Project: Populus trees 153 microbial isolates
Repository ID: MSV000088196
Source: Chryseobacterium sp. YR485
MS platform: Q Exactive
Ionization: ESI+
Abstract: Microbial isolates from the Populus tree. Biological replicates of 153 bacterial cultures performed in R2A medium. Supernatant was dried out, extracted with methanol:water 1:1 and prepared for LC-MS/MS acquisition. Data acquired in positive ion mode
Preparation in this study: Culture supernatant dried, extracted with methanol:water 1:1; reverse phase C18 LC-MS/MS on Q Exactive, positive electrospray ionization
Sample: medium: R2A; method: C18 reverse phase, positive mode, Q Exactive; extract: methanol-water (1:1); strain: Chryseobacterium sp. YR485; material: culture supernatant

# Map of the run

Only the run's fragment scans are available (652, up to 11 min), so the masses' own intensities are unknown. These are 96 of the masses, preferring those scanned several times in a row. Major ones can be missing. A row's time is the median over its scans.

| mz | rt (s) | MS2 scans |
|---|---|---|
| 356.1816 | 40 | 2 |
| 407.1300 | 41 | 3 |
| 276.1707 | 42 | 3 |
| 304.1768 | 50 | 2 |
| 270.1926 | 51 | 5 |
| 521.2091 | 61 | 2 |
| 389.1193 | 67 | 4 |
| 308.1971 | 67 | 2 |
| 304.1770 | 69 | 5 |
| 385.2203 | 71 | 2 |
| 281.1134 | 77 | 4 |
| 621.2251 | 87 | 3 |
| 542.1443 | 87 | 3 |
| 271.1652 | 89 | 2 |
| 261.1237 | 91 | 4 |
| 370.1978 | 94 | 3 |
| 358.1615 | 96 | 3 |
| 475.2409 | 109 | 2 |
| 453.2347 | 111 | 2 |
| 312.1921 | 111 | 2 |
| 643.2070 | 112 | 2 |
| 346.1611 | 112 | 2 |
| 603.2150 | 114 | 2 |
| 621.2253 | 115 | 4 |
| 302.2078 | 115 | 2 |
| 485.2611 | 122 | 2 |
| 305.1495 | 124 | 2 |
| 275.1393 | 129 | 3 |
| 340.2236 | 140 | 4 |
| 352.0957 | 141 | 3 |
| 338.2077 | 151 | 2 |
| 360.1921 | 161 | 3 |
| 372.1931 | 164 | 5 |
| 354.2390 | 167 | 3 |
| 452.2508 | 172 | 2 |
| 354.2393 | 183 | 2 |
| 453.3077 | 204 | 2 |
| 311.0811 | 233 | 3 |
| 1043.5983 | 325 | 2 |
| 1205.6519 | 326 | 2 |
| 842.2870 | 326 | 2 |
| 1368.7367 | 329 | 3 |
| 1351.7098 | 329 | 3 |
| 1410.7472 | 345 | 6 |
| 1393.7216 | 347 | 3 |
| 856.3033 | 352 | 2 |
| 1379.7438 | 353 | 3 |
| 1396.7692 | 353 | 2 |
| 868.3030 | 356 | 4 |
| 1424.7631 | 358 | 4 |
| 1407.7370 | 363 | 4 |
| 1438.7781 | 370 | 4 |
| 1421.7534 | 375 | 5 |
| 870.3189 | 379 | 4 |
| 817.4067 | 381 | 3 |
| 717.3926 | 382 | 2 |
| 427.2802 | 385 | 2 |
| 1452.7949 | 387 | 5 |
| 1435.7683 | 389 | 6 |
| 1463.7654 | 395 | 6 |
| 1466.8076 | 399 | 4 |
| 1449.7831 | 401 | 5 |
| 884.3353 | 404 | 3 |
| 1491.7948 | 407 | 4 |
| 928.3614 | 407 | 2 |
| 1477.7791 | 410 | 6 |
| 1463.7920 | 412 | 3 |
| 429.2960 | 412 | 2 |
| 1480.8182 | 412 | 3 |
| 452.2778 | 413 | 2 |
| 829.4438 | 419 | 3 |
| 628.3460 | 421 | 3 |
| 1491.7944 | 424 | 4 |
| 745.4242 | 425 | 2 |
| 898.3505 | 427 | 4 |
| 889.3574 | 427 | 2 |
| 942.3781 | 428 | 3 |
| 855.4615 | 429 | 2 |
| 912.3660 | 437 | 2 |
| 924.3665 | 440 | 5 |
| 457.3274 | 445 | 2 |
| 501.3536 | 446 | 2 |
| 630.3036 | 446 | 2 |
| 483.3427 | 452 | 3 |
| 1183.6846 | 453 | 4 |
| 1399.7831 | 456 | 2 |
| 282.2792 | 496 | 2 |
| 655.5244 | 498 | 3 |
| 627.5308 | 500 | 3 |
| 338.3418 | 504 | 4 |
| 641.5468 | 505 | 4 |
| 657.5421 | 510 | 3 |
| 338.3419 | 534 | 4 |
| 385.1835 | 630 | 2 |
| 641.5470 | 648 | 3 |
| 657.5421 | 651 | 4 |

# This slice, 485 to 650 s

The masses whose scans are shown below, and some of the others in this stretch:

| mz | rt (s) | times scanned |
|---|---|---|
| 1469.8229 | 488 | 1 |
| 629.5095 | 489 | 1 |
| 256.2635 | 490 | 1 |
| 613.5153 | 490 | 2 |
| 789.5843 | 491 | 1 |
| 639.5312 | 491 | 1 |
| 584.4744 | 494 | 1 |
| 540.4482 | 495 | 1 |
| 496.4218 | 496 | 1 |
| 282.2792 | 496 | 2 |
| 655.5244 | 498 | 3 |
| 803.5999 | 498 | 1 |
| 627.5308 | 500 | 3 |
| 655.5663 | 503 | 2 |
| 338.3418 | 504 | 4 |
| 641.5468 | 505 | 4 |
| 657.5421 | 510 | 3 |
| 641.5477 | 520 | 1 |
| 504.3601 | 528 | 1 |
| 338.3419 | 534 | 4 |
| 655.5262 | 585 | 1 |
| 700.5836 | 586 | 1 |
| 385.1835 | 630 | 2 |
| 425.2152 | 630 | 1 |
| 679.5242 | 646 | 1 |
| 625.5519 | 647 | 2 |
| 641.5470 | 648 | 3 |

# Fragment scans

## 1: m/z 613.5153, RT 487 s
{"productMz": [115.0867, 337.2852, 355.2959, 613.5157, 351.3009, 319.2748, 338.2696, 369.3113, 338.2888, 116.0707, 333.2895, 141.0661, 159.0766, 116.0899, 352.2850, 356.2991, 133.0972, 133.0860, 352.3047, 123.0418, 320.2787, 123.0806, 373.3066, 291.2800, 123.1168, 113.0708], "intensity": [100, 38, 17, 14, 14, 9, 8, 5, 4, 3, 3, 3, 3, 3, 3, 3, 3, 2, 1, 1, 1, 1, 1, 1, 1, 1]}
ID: Ion formula C35H69N2O6+; adduct and structure open. (p = 0.99).
Peak assignments: 613.5157: precursor | 369.3113: C21H41N2O3+ | 355.2959: C20H39N2O3+ | 351.3009: C21H39N2O2+ | 338.2696: C20H36NO3+ | 337.2852: C20H37N2O2+ | 319.2748: C20H35N2O+ | 115.0867: C5H11N2O+

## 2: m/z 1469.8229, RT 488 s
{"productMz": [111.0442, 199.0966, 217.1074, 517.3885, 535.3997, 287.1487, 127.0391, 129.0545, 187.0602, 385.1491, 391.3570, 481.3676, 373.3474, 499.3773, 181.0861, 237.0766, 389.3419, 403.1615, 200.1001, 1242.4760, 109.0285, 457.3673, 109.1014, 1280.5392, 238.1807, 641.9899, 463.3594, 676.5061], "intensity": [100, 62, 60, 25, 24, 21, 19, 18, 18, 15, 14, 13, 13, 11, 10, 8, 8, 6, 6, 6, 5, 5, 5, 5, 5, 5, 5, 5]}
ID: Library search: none. Formula: undetermined. Small ions: 129.0545 C6H9O3+, 127.0391 C6H7O3+, 111.0442 C6H7O2+, 109.1014 C8H13+, 109.0285 C6H5O2+.

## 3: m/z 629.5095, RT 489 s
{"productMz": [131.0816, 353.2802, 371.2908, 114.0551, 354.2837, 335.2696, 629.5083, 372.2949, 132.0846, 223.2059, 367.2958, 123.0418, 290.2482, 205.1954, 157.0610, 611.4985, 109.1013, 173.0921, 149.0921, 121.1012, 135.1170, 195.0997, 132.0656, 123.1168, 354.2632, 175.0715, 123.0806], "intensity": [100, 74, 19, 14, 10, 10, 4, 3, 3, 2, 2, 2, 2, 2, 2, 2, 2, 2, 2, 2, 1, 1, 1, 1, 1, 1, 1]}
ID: C35H69N2O7+; most likely C35H68N2O7 as [M+H]+. No structure assigned. (p = 0.81).
Peak assignments: 629.5083: precursor | 371.2908: C20H39N2O4+ | 353.2802: C20H37N2O3+ | 335.2696: C20H35N2O2+ | 131.0816: C5H11N2O2+ | 114.0551: C5H8NO2+

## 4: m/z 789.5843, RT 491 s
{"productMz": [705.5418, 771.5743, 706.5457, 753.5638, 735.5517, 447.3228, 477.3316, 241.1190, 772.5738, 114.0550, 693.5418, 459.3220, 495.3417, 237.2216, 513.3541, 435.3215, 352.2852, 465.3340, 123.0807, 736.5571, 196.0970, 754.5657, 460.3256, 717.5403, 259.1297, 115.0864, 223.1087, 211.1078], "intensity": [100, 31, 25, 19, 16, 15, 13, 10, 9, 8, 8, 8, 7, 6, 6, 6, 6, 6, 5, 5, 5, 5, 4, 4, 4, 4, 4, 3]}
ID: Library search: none. Formula: undetermined. Mass differences fit H2O to 771.5743, 2 H2O to 753.5638, 3 H2O to 735.5517. Small ions: 123.0807 C8H11O+, 114.0550 C5H8NO2+.

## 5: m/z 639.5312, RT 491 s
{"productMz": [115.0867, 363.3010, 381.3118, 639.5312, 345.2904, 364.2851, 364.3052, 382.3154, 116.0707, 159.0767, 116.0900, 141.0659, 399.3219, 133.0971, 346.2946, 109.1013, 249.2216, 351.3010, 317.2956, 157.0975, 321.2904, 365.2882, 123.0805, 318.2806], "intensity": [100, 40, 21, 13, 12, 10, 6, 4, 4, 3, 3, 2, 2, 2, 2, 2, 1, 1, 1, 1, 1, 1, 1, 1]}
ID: C37H71N2O6+; most likely C37H70N2O6 as [M+H]+. No structure assigned. (p = 0.98).
Peak assignments: 639.5312: precursor | 381.3118: C22H41N2O3+ | 364.2851: C22H38NO3+ | 363.3010: C22H39N2O2+ | 345.2904: C22H37N2O+ | 116.0707: C5H10NO2+ | 115.0867: C5H11N2O+

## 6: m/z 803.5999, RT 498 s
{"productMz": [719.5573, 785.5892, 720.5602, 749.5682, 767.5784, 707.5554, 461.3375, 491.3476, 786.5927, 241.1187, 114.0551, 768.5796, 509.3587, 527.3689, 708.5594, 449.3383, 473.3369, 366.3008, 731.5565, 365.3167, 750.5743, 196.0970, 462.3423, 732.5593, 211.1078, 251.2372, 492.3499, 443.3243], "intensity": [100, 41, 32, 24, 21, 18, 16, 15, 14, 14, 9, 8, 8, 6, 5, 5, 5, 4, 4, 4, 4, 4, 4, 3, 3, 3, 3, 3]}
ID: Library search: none. Formula: undetermined. Mass differences fit H2O to 785.5892, 2 H2O to 767.5784, 3 H2O to 749.5682. Small ions: 114.0551 C5H8NO2+.

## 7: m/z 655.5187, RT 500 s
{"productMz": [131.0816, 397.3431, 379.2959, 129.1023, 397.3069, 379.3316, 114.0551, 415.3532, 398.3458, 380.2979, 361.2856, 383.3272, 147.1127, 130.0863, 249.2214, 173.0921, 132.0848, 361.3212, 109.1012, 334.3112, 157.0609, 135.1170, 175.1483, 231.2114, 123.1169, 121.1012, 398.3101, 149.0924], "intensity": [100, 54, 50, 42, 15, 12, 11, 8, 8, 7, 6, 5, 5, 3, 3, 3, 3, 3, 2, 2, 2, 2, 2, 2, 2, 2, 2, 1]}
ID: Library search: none. Formula: undetermined. Small ions: 147.1127 C6H15N2O2+, 131.0816 C5H11N2O2+, 129.1023 C6H13N2O+, 114.0551 C5H8NO2+.

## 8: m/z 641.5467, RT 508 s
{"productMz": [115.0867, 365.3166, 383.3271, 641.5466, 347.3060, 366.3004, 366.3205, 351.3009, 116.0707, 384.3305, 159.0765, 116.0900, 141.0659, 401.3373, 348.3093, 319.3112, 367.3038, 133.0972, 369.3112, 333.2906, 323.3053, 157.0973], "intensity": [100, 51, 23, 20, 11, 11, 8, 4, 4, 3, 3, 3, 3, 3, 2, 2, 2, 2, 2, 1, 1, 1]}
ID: C37H73N2O6+; most likely C37H72N2O6 as [M+H]+. No structure assigned. (p = 0.90).
Possible structures for C37H72N2O6 [M+H]+ (probability): CC(C)CCCCCCCCCCCC(CC(=O)NC(CCCN)C(=O)O)OC(=O)CC(O)CCCCCCCCCC(C)C (in silico) 0.12 | CC(C)CCCCCCCCCCCC(O)CC(=O)NC(CCCN)C(=O)OC(CCCCCCCCCC(C)C)CC(=O)O (in silico) 0.04 | none of these 0.84
Peak assignments: 641.5466: precursor | 383.3271: C22H43N2O3+ | 366.3004: C22H40NO3+ | 365.3166: C22H41N2O2+ | 347.3060: C22H39N2O+ | 115.0867: C5H11N2O+

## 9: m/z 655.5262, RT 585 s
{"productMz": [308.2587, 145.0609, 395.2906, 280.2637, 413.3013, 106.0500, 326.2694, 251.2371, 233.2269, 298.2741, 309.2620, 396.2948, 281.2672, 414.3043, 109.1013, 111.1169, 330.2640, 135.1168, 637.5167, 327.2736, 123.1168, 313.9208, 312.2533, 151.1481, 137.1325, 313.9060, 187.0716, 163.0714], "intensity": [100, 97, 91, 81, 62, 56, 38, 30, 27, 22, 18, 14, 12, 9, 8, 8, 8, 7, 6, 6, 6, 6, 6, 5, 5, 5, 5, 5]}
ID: C37H71N2O7+; most likely C37H70N2O7 as [M+H]+. No structure assigned. (p = 0.99). Class: Carboxylic acids and derivatives.
Possible structures for C37H70N2O7 [M+H]+ (probability): CC(C)CCCCCCCCCCCC(=O)OC(CCCCCCCCCCCC(C)C)CC(=O)NCC(=O)NC(CO)C(=O)O 0.49 | NAGlySer 15:0/17:0, CCCCCCCCCCCCCCC(=O)OC(CCCCCCCC)CCCCCCCC(=O)NCC(=O)NC(CO)C(=O)O 0.05 | none of these 0.46
Peak assignments: 637.5167: C37H69N2O6+ | 413.3013: C22H41N2O5+ | 395.2906: C22H39N2O4+ | 330.2640: C18H36NO4+ | 326.2694: C19H36NO3+ | 312.2533: C18H34NO3+ | 308.2587: C19H34NO2+ | 298.2741: C18H36NO2+ | 280.2637: C18H34NO+ | 251.2371: C17H31O+ | 233.2269: C17H29+ | 187.0716: C7H11N2O4+ | 163.0714: C5H11N2O4+ | 151.1481: C11H19+ | 145.0609: C5H9N2O3+ | 137.1325: C10H17+ | 135.1168: C10H15+ | 123.1168: C9H15+ | 111.1169: C8H15+ | 109.1013: C8H13+ | 106.0500: C3H8NO3+

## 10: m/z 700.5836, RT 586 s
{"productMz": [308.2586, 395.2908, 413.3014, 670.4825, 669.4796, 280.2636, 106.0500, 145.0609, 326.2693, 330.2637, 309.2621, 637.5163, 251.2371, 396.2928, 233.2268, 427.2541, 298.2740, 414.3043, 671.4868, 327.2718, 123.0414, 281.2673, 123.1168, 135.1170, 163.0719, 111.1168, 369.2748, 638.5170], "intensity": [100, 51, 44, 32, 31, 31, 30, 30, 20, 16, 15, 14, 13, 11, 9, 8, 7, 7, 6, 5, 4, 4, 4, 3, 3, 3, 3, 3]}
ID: C39H78N3O7+; most likely C39H74N2O7 as [M+NH4]+. No structure assigned. (p = 0.98).
Possible structures for C39H74N2O7 [M+NH4]+ (probability): CC(C)CCCCCCCCCCCCCC(=O)OC(CCCCCCCCCCCC(C)C)CC(=O)NCC(=O)NC(CO)C(=O)O 0.28 | CCCCCCCCCCCCCCCCC(=O)OC(CCCCCCCC)CCCCCCCC(=O)NCC(=O)NC(CO)C(=O)O 0.11 | none of these 0.61
Peak assignments: 637.5163: C37H69N2O6+ | 413.3014: C22H41N2O5+ | 330.2637: C18H36NO4+ | 326.2693: C19H36NO3+ | 308.2586: C19H34NO2+ | 298.2740: C18H36NO2+ | 280.2636: C18H34NO+ | 251.2371: C17H31O+ | 233.2268: C17H29+ | 145.0609: C5H9N2O3+ | 106.0500: C3H8NO3+

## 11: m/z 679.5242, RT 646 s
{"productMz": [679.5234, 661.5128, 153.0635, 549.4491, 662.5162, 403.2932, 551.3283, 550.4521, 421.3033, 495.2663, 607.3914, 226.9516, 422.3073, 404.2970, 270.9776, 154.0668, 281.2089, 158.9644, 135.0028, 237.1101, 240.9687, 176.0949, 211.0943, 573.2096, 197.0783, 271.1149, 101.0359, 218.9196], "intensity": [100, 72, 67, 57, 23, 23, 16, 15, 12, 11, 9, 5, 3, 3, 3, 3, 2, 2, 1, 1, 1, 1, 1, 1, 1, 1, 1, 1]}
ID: Ion formula probably C37H72N2NaO7+. This ion alone may not settle the call. (p = 0.79).
Peak assignments: 679.5234: precursor | 661.5128: C37H70N2NaO6+ | 421.3033: C22H42N2NaO4+ | 403.2932: C22H40N2NaO3+ | 153.0635: C5H10N2NaO2+

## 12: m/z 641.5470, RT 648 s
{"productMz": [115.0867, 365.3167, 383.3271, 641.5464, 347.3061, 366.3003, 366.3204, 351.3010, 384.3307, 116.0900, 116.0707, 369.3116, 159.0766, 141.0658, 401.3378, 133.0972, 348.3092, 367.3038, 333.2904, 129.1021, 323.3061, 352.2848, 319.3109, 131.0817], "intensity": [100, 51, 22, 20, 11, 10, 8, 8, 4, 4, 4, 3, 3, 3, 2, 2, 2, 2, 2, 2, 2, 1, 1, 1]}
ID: C37H73N2O6+; most likely C37H72N2O6 as [M+H]+. No structure assigned. (p = 0.90). Class: Carboxylic acids and derivatives.
Possible structures for C37H72N2O6 [M+H]+ (probability): CC(C)CCCCCCCCCCCC(CC(=O)NC(CCCN)C(=O)O)OC(=O)CC(O)CCCCCCCCCC(C)C (in silico) 0.12 | CC(C)CCCCCCCCCCCC(O)CC(=O)NC(CCCN)C(=O)OC(CCCCCCCCCC(C)C)CC(=O)O (in silico) 0.04 | none of these 0.84
Peak assignments: 641.5464: precursor | 383.3271: C22H43N2O3+ | 366.3003: C22H40NO3+ | 365.3167: C22H41N2O2+ | 351.3010: C21H39N2O2+ | 347.3061: C22H39N2O+ | 115.0867: C5H11N2O+

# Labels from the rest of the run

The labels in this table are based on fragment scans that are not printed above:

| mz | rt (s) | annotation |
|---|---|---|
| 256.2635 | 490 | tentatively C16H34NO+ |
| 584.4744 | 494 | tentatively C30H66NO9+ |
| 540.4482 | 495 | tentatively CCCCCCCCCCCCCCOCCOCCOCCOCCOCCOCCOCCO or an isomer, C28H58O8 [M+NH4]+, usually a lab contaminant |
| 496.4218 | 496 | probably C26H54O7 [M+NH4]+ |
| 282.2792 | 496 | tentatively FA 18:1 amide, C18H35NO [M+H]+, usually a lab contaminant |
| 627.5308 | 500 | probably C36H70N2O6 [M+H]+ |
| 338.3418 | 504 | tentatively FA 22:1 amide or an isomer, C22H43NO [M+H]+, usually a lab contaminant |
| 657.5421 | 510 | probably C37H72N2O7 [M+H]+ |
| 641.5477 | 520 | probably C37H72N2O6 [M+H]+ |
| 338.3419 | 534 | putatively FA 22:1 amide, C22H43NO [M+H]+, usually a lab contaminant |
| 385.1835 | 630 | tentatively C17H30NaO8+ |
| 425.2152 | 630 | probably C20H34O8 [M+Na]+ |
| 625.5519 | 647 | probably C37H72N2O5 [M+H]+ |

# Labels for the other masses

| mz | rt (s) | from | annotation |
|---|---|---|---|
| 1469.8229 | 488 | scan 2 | not assigned |
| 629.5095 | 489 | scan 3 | probably C35H68N2O7 [M+H]+ |
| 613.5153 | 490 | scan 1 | C35H69N2O6+ |
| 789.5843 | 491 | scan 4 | not assigned |
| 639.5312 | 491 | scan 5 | probably C37H70N2O6 [M+H]+ |
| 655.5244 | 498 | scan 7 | not assigned |
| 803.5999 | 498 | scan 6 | not assigned |
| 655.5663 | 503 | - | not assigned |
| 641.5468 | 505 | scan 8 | probably C37H72N2O6 [M+H]+ |
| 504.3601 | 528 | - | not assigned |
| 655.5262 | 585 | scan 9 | probably C37H70N2O7 [M+H]+ |
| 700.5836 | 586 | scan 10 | probably C39H74N2O7 [M+NH4]+ |
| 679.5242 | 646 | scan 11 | tentatively C37H72N2NaO7+ |
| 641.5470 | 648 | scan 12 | probably C37H72N2O6 [M+H]+ |